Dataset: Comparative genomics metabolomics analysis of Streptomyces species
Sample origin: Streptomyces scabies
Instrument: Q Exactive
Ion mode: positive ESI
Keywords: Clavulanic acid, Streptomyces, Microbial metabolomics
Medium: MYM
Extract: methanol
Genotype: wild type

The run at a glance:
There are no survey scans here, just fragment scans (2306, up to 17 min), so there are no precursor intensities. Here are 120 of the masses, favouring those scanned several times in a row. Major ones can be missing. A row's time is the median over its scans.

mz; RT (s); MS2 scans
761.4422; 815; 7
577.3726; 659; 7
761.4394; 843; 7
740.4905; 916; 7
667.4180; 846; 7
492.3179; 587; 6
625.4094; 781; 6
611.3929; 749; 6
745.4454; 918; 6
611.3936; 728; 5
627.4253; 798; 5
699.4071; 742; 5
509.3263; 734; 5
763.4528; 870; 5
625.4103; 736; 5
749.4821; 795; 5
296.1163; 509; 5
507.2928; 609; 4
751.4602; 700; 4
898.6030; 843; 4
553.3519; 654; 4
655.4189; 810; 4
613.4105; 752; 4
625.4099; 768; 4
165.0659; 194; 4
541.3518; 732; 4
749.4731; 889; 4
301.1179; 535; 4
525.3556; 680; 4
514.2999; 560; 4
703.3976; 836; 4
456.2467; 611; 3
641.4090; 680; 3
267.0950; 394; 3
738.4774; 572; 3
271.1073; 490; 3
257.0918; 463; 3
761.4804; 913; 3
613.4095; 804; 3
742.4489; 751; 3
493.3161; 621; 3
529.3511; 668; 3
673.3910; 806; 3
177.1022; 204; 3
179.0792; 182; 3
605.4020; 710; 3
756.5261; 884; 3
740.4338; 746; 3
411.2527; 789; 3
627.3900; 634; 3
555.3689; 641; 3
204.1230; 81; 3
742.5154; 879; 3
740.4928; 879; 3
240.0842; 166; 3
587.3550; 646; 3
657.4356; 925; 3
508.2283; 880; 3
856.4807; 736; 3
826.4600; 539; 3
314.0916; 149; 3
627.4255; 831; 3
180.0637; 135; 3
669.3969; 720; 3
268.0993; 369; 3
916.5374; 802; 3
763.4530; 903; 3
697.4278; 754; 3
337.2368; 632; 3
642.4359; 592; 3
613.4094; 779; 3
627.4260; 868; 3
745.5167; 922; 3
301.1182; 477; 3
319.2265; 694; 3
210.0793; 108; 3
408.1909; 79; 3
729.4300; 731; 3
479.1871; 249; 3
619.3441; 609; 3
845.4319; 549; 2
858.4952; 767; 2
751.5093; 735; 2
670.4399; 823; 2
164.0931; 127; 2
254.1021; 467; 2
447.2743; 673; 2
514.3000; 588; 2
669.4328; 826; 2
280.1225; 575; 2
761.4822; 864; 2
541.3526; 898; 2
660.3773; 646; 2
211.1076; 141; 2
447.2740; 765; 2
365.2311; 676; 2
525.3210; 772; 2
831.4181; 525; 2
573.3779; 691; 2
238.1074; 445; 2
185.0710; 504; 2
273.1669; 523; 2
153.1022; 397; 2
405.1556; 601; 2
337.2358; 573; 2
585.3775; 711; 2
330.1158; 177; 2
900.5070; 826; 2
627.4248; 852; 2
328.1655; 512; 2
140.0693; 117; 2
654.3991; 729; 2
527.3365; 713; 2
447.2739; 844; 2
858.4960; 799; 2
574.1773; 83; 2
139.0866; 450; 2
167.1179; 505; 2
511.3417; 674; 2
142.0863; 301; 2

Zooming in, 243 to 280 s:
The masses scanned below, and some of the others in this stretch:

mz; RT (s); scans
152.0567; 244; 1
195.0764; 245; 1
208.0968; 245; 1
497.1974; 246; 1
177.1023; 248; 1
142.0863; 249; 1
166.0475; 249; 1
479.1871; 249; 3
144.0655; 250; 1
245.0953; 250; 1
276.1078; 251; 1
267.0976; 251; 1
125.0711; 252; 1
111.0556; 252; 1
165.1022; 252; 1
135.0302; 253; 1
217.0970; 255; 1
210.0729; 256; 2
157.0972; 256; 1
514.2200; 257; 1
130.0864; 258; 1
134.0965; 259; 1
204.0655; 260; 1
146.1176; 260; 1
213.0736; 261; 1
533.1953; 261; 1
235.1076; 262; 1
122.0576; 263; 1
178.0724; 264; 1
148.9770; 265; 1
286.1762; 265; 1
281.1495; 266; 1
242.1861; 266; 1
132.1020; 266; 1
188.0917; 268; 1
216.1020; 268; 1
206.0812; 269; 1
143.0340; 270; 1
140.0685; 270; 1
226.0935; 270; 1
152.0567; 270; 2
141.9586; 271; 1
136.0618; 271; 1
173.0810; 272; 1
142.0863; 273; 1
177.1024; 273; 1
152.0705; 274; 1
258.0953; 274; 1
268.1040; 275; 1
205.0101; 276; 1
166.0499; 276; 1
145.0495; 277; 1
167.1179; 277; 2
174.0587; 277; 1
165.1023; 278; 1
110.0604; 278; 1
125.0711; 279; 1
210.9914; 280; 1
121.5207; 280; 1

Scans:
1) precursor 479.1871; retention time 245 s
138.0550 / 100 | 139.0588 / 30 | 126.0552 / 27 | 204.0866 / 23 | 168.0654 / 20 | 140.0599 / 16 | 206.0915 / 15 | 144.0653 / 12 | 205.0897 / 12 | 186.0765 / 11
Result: [M+H-H2O]+ of C19H32N2O13; probably (NAG)(NAM)-None, CC(=O)NC1C(OC2C(CO)OC(O)C(NC(C)=O)C2OC(C)C(=O)O)OC(CO)C(O)C1O or a near isomer. Likely class: Organooxygen compounds.
Chance of each structure: 0.12 (NAG)(NAM)-None, CC(=O)NC1C(OC2C(CO)OC(O)C(NC(C)=O)C2OC(C)C(=O)O)OC(CO)C(O)C1O as [M+H-H2O]+ | 0.04 (NAG)(anNAM)-None, CC(=O)NC1C(OC2C3COC(O3)C(NC(C)=O)C2OC(C)C(=O)O)OC(CO)C(O)C1O as [M+H]+ | 0.84 not listed
Peak assignments: 205.0897 = C15H11N+• | 204.0866 = C8H14NO5+ | 186.0765 = C8H12NO4+ | 168.0654 = C8H10NO3+ | 144.0653 = C6H10NO3+ | 138.0550 = C7H8NO2+ | 126.0552 = C6H8NO2+

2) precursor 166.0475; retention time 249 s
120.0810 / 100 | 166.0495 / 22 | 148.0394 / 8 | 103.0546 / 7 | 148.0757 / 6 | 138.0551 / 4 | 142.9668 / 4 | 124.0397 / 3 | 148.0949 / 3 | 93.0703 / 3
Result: Best ion formula, uncertain: C8H8NO3+. Much of the strong signal is not assigned to this ion.

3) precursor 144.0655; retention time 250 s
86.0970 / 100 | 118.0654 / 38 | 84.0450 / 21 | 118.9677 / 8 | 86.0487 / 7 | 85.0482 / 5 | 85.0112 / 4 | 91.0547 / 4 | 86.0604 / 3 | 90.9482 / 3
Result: Best ion formula, uncertain: C6H10NO3+. Possibly formed in the source. Much of the strong signal is not assigned to this ion.

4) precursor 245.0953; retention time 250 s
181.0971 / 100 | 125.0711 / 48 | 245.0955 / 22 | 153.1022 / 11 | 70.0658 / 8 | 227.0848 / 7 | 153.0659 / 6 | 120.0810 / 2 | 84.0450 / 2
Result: Likely formula C10H16N2O3S ([M+H]+, ion C10H17N2O3S+). Likely class: Carboxylic acids and derivatives.
Chance of each structure for C10H16N2O3S [M+H]+: 0.38 Cyclo(L-Pro-OMet), C[S+]([O-])CCC1NC(=O)C2CCCN2C1=O | 0.62 not listed
Peak assignments: 245.0955 = precursor | 227.0848 = C10H15N2O2S+ loss of H2O | 181.0971 = C9H13N2O2+ loss of CH4OS | 153.1022 = C8H13N2O+ loss of C2H4O2S | 153.0659 = C7H9N2O2+ loss of C3H8OS | 125.0711 = C6H9N2O+ | 70.0658 = C4H8N+

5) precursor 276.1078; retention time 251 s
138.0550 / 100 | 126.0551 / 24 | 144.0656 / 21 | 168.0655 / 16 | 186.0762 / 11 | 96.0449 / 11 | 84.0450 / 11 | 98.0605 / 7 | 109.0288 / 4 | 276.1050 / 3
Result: Likely N-Acetylmuramic Acid, CC(=O)NC1C(O)OC(CO)C(O)C1OC(C)C(=O)O (C11H19NO8, [M+H-H2O]+). Likely class: Organooxygen compounds.
Chance of each structure: 0.77 N-Acetylmuramic Acid, CC(=O)NC1C(O)OC(CO)C(O)C1OC(C)C(=O)O as [M+H-H2O]+ | 0.13 CC(O)=NC1C2OCC(O2)C(O)C1OC(C)C(=O)O as [M+H]+ | 0.10 not listed
Peak assignments: 276.1050 = precursor | 186.0762 = C8H12NO4+ loss of C3H6O3 | 168.0655 = C8H10NO3+ | 144.0656 = C6H10NO3+ | 138.0550 = C7H8NO2+ | 126.0551 = C6H8NO2+ | 109.0288 = C6H5O2+ | 98.0605 = C5H8NO+ | 96.0449 = C5H6NO+ | 84.0450 = C4H6NO+

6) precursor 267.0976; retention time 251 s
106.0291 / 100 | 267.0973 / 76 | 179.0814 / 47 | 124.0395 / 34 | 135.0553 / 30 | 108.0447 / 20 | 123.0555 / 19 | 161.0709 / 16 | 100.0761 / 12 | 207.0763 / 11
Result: Likely formula C12H14N2O5 ([M+H]+, ion C12H15N2O5+).
Peak assignments: 267.0973 = precursor | 207.0763 = C10H11N2O3+ loss of C2H4O2 | 179.0814 = C9H11N2O2+ loss of C3H4O3 | 161.0709 = C9H9N2O+ | 135.0553 = C7H7N2O+ | 124.0395 = C6H6NO2+ | 123.0555 = C6H7N2O+ | 108.0447 = C6H6NO+ | 106.0291 = C6H4NO+ | 100.0761 = C5H10NO+

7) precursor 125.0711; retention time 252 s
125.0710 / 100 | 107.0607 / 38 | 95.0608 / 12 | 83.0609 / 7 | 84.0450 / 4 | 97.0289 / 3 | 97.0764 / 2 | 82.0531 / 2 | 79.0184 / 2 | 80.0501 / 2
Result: Composition C6H9N2O+; not identified further.
Peak assignments: 125.0710 = precursor | 107.0607 = C6H7N2+ loss of H2O | 97.0764 = C5H9N2+ loss of CO | 95.0608 = C5H7N2+ loss of CH2O | 84.0450 = C4H6NO+ loss of C2H3N | 83.0609 = C4H7N2+ loss of C2H2O | 80.0501 = C5H6N+ loss of CH3NO | 79.0184 = C5H3O+ loss of CH6N2

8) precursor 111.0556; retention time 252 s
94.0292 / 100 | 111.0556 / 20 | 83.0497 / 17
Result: Likely formula C5H6N2O ([M+H]+, ion C5H7N2O+).
Peak assignments: 111.0556 = precursor | 94.0292 = C5H4NO+ loss of NH3

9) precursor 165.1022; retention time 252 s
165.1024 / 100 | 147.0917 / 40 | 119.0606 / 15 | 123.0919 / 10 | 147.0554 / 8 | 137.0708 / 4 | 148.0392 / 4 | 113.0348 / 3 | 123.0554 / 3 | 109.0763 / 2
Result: Composition C9H13N2O+; not identified further.
Peak assignments: 165.1024 = precursor | 147.0917 = C9H11N2+ loss of H2O | 137.0708 = C7H9N2O+ loss of C2H4 | 123.0919 = C7H11N2+ loss of C2H2O | 123.0554 = C6H7N2O+ loss of C3H6 | 119.0606 = C7H7N2+ loss of C2H6O | 109.0763 = C6H9N2+ loss of C3H4O

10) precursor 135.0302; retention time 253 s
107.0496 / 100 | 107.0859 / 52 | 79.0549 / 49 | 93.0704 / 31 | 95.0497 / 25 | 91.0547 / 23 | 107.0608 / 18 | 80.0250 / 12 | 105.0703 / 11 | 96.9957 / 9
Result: Best ion formula, uncertain: C5H3N4O+. This ion alone may not settle the call. Much of the strong signal is not assigned to this ion.

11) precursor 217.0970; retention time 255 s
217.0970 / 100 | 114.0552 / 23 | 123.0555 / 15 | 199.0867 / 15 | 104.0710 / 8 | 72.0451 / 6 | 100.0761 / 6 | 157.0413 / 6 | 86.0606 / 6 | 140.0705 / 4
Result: Likely formula C12H12N2O2 ([M+H]+, ion C12H13N2O2+).
Peak assignments: 217.0970 = precursor | 199.0867 = C12H11N2O+ loss of H2O | 140.0705 = C7H10NO2+ loss of C5H3N | 123.0555 = C6H7N2O+ loss of C6H6O | 114.0552 = C5H8NO2+ | 86.0606 = C4H8NO+ | 72.0451 = C3H6NO+

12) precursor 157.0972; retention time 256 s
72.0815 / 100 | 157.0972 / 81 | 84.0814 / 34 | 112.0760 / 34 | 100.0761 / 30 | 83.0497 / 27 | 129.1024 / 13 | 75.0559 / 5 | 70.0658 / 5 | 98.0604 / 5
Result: Likely formula C7H12N2O2 ([M+H]+, ion C7H13N2O2+). Likely class: Carboxylic acids and derivatives.
Chance of each structure for C7H12N2O2 [M+H]+: 0.10 CC(C)C1NC(=O)CNC1=O | 0.03 3-propylpiperazine-2,5-dione, CCCC1NC(=O)CNC1=O | 0.87 not listed
Peak assignments: 157.0972 = precursor | 129.1024 = C6H13N2O+ loss of CO | 112.0760 = C6H10NO+ loss of CH3NO | 100.0761 = C5H10NO+ loss of C2H3NO | 98.0604 = C5H8NO+ loss of C2H5NO | 84.0814 = C5H10N+ loss of C2H3NO2 | 83.0497 = C5H7O+ loss of C2H6N2O | 75.0559 = C2H7N2O+ loss of C5H6O | 72.0815 = C4H10N+ loss of C3H3NO2 | 70.0658 = C4H8N+ loss of C3H5NO2

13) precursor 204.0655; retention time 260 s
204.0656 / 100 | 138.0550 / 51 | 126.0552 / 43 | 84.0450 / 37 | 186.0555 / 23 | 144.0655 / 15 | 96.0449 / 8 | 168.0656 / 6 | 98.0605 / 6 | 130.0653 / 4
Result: Composition C11H10NO3+; not identified further.
Peak assignments: 204.0656 = precursor | 186.0555 = C11H8NO2+ loss of H2O | 138.0550 = C7H8NO2+ loss of C4H2O | 130.0653 = C9H8N+ loss of C2H2O3 | 96.0449 = C5H6NO+ | 84.0450 = C4H6NO+

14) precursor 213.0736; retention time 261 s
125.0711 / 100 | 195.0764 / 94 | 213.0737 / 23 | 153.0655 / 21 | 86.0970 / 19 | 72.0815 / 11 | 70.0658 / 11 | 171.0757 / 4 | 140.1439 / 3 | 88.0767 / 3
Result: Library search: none. No formula scored well.

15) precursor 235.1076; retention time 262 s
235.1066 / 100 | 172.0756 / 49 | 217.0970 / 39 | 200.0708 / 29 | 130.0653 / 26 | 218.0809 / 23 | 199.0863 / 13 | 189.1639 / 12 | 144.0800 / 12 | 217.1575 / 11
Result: Likely formula C12H14N2O3 ([M+H]+, ion C12H15N2O3+).
Peak assignments: 235.1066 = precursor | 218.0809 = C12H12NO3+ loss of NH3 | 217.0970 = C12H13N2O2+ loss of H2O | 200.0708 = C12H10NO2+ loss of H2O + NH3 | 199.0863 = C12H11N2O+ loss of 2 H2O | 172.0756 = C11H10NO+ loss of CH5NO2 | 130.0653 = C9H8N+

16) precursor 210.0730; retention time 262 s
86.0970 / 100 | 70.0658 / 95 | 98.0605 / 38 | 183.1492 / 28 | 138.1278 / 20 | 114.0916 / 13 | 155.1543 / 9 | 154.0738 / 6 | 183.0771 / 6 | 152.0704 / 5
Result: Best ion formula, uncertain: C8H13NNaO4+. This ion alone may not settle the call.
Peak assignments: 152.0704 = C8H10NO2+ | 114.0916 = C6H12NO+ loss of C2HNaO3 | 98.0605 = C5H8NO+ | 86.0970 = C5H12N+ | 70.0658 = C4H8N+

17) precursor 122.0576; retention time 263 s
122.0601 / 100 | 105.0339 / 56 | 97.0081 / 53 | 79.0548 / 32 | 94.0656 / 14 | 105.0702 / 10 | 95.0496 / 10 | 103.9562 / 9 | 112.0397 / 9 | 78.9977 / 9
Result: Likely formula C7H7NO ([M+H]+, ion C7H8NO+).
Chance of each structure for C7H7NO [M+H]+: 0.11 Benzamide, NC(=O)c1ccccc1 | 0.89 not listed
Peak assignments: 122.0601 = precursor | 105.0339 = C7H5O+ loss of NH3 | 95.0496 = C6H7O+ loss of HCN | 94.0656 = C6H8N+ loss of CO | 79.0548 = C6H7+ loss of HNCO

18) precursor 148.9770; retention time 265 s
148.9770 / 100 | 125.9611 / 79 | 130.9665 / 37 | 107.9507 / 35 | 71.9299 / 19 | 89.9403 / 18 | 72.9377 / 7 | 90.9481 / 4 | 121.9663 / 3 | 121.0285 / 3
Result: Likely inorganic or metal-containing ion.

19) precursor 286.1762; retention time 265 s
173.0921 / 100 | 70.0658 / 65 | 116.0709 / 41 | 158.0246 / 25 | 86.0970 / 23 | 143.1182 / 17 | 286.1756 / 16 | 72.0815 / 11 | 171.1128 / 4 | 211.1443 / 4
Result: Tentatively Ile-Pro-Gly, CCC(C)C(N)C(=O)N1CCCC1C(=O)NCC(=O)O or a related isomer (C13H23N3O4, [M+H]+). Likely class: Carboxylic acids and derivatives.
Peak assignments: 286.1756 = precursor | 211.1443 = C11H19N2O2+ loss of C2H5NO2 | 173.0921 = C7H13N2O3+ | 171.1128 = C8H15N2O2+ | 143.1182 = C7H15N2O+ | 116.0709 = C5H10NO2+ | 86.0970 = C5H12N+ | 72.0815 = C4H10N+ | 70.0658 = C4H8N+

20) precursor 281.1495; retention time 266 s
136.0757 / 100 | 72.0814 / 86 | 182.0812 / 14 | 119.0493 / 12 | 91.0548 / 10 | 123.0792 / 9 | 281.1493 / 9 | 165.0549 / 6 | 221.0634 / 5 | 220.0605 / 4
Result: Tentatively Val-Tyr, CC(C)C(N)C(=O)NC(Cc1ccc(O)cc1)C(=O)O or a related isomer (C14H20N2O4, [M+H]+). Likely class: Carboxylic acids and derivatives.
Chance of each structure for C14H20N2O4 [M+H]+: 0.22 Val-Tyr, CC(C)C(N)C(=O)NC(Cc1ccc(O)cc1)C(=O)O | 0.05 Tyrosyl-Valine, CC(C)C(NC(=O)C(N)Cc1ccc(O)cc1)C(=O)O | 0.73 not listed
Peak assignments: 281.1493 = precursor | 182.0812 = C9H12NO3+ loss of C5H9NO | 165.0549 = C9H9O3+ | 136.0757 = C8H10NO+ | 119.0493 = C8H7O+ | 91.0548 = C7H7+ | 72.0814 = C4H10N+

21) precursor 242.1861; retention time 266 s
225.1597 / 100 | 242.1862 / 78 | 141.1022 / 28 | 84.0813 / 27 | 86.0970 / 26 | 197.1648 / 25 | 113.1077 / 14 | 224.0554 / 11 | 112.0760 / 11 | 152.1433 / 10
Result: Likely formula C12H23N3O2 ([M+H]+, ion C12H24N3O2+).
Chance of each structure for C12H23N3O2 [M+H]+: 0.40 3-(4-aminobutyl)-6-(2-methylpropyl)piperazine-2,5-dione, CC(C)CC1NC(=O)C(CCCCN)NC1=O | 0.10 3-(4-aminobutyl)-6-[(2S)-butan-2-yl]piperazine-2,5-dione, CCC(C)C1NC(=O)C(CCCCN)NC1=O (in silico) | 0.50 not listed
Peak assignments: 242.1862 = precursor | 225.1597 = C12H21N2O2+ loss of NH3 | 197.1648 = C11H21N2O+ loss of CH3NO | 152.1433 = C10H18N+ loss of C2H6N2O2 | 141.1022 = C7H13N2O+ | 113.1077 = C6H13N2+ | 112.0760 = C6H10NO+ | 86.0970 = C5H12N+ | 84.0813 = C5H10N+

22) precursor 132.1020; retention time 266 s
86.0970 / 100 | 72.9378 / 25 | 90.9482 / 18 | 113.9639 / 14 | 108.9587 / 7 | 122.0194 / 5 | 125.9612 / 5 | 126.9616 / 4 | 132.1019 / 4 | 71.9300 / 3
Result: Tentatively Leucine, CC(C)CC(N)C(=O)O or a related isomer (C6H13NO2, [M+H]+). Likely class: Carboxylic acids and derivatives.
Peak assignments: 132.1019 = precursor | 86.0970 = C5H12N+ loss of CH2O2

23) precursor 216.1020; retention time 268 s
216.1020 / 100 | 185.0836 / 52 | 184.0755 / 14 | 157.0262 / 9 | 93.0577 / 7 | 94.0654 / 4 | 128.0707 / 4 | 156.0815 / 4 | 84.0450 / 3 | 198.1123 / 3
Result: Likely formula C13H13NO2 ([M+H]+, ion C13H14NO2+).
Peak assignments: 216.1020 = precursor | 185.0836 = C12H11NO+• | 184.0755 = C12H10NO+ loss of CH4O | 156.0815 = C11H10N+ loss of C2H4O2 | 128.0707 = C6H10NO2+ loss of C7H4 | 94.0654 = C6H8N+ | 93.0577 = C6H7N+• | 84.0450 = C4H6NO+

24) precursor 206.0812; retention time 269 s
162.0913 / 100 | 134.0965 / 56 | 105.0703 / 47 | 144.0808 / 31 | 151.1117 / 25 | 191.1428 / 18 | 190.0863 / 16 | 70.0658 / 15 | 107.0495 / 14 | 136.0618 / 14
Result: Best ion formula, uncertain: C11H12NO3+.
Peak assignments: 162.0913 = C10H12NO+ loss of CO2 | 144.0808 = C10H10N+ loss of CH2O3 | 134.0965 = C9H12N+ loss of C2O3 | 107.0495 = C7H7O+ loss of C4H5NO2 | 105.0703 = C8H9+ | 70.0658 = C4H8N+

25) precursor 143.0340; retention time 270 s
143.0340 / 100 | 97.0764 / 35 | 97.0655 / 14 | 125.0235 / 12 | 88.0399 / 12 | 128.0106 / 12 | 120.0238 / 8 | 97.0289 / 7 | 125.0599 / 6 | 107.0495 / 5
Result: Likely formula C6H6O4 ([M+H]+, ion C6H7O4+).

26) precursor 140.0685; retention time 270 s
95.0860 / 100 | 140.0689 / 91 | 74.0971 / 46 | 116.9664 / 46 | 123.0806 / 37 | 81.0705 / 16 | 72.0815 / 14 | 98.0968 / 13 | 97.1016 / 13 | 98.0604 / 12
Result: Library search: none. No formula scored well. Fragments with one fitting formula: 98.0604 C5H8NO+.

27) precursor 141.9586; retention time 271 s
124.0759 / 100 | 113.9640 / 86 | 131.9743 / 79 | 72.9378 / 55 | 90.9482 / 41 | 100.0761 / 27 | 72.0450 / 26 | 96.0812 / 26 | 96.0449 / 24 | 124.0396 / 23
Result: Probably not a sample metabolite as such: iron adduct ion, FeC3H4NO2+.

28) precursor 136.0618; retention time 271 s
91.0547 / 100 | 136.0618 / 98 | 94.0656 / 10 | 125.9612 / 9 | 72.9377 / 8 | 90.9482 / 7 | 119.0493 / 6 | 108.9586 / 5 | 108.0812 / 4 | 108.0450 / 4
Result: Composition C5H6N5+; not identified further.

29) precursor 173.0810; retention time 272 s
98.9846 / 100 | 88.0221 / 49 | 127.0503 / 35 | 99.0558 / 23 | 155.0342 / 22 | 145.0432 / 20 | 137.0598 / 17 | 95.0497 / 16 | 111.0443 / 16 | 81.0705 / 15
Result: Composition C8H13O4+; not identified further. A better scan would help confirm this. Much of the strong signal is not assigned to this ion.

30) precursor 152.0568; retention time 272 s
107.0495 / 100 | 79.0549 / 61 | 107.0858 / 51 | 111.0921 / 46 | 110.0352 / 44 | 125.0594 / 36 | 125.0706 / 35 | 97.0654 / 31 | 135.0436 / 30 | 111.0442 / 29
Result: Best ion formula, uncertain: C5H6N5O+. Possibly formed in the source. Much of the strong signal is not assigned to this ion.

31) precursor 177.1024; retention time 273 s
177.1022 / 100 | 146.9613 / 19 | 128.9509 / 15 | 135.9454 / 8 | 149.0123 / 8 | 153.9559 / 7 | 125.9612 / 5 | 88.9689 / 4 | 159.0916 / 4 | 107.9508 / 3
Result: Best ion formula, uncertain: C10H13N2O+. This ion alone may not settle the call.

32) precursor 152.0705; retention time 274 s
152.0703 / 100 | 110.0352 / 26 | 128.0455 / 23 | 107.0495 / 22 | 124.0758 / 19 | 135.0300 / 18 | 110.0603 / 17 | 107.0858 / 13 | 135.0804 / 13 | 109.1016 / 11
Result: Composition C8H10NO2+; not identified further.

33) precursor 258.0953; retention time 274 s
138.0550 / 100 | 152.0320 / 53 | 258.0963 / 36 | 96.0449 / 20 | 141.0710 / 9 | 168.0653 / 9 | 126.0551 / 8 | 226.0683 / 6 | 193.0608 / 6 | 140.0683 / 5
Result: Best ion formula, uncertain: C14H13N2O3+. The selected precursor is its M+1 isotope peak.

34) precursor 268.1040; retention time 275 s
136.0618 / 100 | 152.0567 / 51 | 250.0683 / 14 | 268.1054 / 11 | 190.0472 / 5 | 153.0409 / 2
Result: [M+H]+ of C10H13N5O4; best candidate, uncertain: Adenosine, Nc1ncnc2c1ncn2C1OC(CO)C(O)C1O. Likely class: Purine nucleosides.
Chance of each structure for C10H13N5O4 [M+H]+: 0.66 Adenosine, Nc1ncnc2c1ncn2C1OC(CO)C(O)C1O | 0.34 not listed
Peak assignments: 268.1054 = precursor | 152.0567 = C5H6N5O+ | 136.0618 = C5H6N5+

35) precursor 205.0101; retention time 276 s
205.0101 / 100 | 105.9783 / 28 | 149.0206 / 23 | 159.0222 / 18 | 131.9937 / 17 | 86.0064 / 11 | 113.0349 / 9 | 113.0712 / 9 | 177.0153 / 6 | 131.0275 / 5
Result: Tentatively 3,4-dithia-7,9-diazabicyclo[4.2.2]decane-8,10-dione, O=C1NC2CSSCC1NC2=O or a related isomer (C6H8N2O2S2, [M+H]+).
Peak assignments: 205.0101 = precursor | 177.0153 = C5H9N2OS2+ loss of CO | 159.0222 = C5H7N2O2S+ loss of CH2S | 149.0206 = C4H9N2S2+ loss of C2O2 | 131.9937 = C4H6NS2+ loss of C2H3NO2 | 131.0275 = C4H7N2OS+ loss of C2H2OS | 113.0712 = C5H9N2O+ loss of COS2 | 113.0349 = C4H5N2O2+ loss of C2H4S2 | 105.9783 = C2H4NS2+ loss of C4H5NO2 | 86.0064 = C3H4NS+

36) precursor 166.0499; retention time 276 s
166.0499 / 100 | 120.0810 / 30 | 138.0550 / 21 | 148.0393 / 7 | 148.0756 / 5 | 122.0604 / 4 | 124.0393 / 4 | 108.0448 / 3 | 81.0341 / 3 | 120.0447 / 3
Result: Likely formula C8H7NO3 ([M+H]+, ion C8H8NO3+).
Peak assignments: 166.0499 = precursor | 148.0393 = C8H6NO2+ loss of H2O | 138.0550 = C7H8NO2+ loss of CO | 124.0393 = C6H6NO2+ loss of C2H2O | 122.0604 = C7H8NO+ loss of CO2 | 120.0447 = C7H6NO+ loss of CH2O2 | 108.0448 = C6H6NO+ loss of C2H2O2 | 81.0341 = C5H5O+ loss of C3H3NO2

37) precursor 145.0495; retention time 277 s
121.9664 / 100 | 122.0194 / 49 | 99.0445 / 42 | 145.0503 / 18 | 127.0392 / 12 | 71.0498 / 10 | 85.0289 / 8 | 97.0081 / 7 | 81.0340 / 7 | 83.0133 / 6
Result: Composition C6H9O4+; not identified further. Much of the strong signal is not assigned to this ion.

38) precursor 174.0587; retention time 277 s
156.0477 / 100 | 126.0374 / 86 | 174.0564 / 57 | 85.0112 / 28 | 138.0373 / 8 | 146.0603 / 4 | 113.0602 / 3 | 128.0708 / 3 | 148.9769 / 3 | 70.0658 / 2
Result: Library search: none. Candidate ion formulas, none certain: C7H12NO2S+, score 0.61. If C7H12NO2S+: fragment formulas: 156.0477 C7H10NOS+, 138.0373 C7H8NS+, 126.0374 C6H8NS+, 85.0112 C4H5S+. Neutral losses: H2O to 156.0477.

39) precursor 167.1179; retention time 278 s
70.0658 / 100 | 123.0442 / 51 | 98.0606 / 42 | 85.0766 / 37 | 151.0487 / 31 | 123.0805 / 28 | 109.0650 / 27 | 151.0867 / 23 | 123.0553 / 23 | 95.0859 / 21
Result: Best ion formula, uncertain: C9H15N2O+.
Peak assignments: 151.0867 = C8H11N2O+ loss of CH4 | 123.0805 = C8H11O+ loss of CH4N2 | 123.0553 = C6H7N2O+ loss of C3H8 | 109.0650 = C7H9O+ loss of C2H6N2 | 98.0606 = C5H8NO+ loss of C4H7N | 95.0859 = C7H11+ loss of C2H4N2O | 85.0766 = C4H9N2+ loss of C5H6O | 70.0658 = C4H8N+ loss of C5H7NO

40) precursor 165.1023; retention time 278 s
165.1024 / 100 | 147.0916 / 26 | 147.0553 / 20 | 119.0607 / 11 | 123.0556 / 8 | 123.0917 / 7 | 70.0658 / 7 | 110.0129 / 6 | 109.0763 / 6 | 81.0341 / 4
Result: Composition C9H13N2O+; not identified further.
Peak assignments: 165.1024 = precursor | 147.0916 = C9H11N2+ loss of H2O | 123.0917 = C7H11N2+ loss of C2H2O | 123.0556 = C6H7N2O+ loss of C3H6 | 119.0607 = C7H7N2+ loss of C2H6O | 109.0763 = C6H9N2+ loss of C3H4O | 81.0341 = C5H5O+ loss of C4H8N2 | 70.0658 = C4H8N+ loss of C5H5NO

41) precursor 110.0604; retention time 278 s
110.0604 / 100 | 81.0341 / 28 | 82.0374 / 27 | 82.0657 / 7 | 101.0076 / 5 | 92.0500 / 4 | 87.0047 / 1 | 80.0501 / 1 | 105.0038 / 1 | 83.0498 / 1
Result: Likely formula C6H7NO ([M+H]+, ion C6H8NO+).
Peak assignments: 110.0604 = precursor | 92.0500 = C6H6N+ loss of H2O | 82.0657 = C5H8N+ loss of CO | 81.0341 = C5H5O+ loss of CH3N | 80.0501 = C5H6N+ loss of CH2O

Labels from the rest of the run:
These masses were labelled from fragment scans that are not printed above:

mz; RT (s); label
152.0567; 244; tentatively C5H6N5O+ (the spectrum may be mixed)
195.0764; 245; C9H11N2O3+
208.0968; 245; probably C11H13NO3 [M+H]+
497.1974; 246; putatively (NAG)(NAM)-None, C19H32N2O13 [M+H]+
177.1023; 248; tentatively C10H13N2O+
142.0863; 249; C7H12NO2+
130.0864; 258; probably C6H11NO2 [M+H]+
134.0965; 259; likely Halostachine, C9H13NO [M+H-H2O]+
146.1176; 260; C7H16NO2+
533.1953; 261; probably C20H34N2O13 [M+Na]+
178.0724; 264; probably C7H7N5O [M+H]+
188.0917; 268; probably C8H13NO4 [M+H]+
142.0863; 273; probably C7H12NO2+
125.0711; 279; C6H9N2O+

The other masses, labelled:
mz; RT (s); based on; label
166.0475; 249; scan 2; tentatively C8H8NO3+ (the spectrum may be mixed)
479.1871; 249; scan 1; likely (NAG)(NAM)-None or an isomer, C19H32N2O13 [M+H-H2O]+
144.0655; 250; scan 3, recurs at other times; tentatively C6H10NO3+ (the spectrum may be mixed) (perhaps background, or a peak's tail)
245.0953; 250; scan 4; probably C10H16N2O3S [M+H]+
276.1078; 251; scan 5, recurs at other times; likely N-Acetylmuramic Acid, C11H19NO8 [M+H-H2O]+ (perhaps background, or a peak's tail)
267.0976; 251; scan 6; probably C12H14N2O5 [M+H]+
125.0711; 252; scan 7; C6H9N2O+
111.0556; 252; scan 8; probably C5H6N2O [M+H]+
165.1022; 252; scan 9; C9H13N2O+
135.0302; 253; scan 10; tentatively C5H3N4O+ (the spectrum may be mixed)
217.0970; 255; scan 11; probably C12H12N2O2 [M+H]+
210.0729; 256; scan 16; tentatively C8H13NNaO4+
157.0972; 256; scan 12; probably C7H12N2O2 [M+H]+
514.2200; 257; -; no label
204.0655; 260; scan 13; C11H10NO3+
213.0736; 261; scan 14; no label
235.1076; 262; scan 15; probably C12H14N2O3 [M+H]+
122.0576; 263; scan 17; probably C7H7NO [M+H]+
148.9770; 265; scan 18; probably an inorganic or metal-containing ion
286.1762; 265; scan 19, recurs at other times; tentatively Ile-Pro-Gly or an isomer, C13H23N3O4 [M+H]+ (perhaps background, or a peak's tail)
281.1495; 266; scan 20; tentatively Val-Tyr or an isomer, C14H20N2O4 [M+H]+
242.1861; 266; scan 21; probably C12H23N3O2 [M+H]+
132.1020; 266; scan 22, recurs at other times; tentatively Leucine or an isomer, C6H13NO2 [M+H]+ (perhaps background, or a peak's tail)
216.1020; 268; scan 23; probably C13H13NO2 [M+H]+
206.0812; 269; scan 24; tentatively C11H12NO3+
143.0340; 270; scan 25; probably C6H6O4 [M+H]+
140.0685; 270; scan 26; no label
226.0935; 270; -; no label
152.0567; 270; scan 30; tentatively C5H6N5O+ (the spectrum may be mixed)
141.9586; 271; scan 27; probably an iron adduct ion
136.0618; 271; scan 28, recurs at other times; probably C5H6N5+ (perhaps background, or a peak's tail)
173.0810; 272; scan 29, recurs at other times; probably C8H13O4+ (the spectrum may be mixed) (perhaps background, or a peak's tail)
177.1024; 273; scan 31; tentatively C10H13N2O+
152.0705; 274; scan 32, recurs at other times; probably C8H10NO2+ (perhaps background, or a peak's tail)
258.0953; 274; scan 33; perhaps an isotope peak of C14H13N2O3+
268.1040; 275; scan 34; tentatively Adenosine, C10H13N5O4 [M+H]+
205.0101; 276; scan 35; tentatively 3,4-dithia-7,9-diazabicyclo[4.2.2]decane-8,10-dione or an isomer, C6H8N2O2S2 [M+H]+
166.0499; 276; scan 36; probably C8H7NO3 [M+H]+
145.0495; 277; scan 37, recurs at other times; probably C6H9O4+ (the spectrum may be mixed) (perhaps background, or a peak's tail)
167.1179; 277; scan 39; tentatively C9H15N2O+
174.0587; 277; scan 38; no label
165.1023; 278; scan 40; C9H13N2O+
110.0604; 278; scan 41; probably C6H7NO [M+H]+
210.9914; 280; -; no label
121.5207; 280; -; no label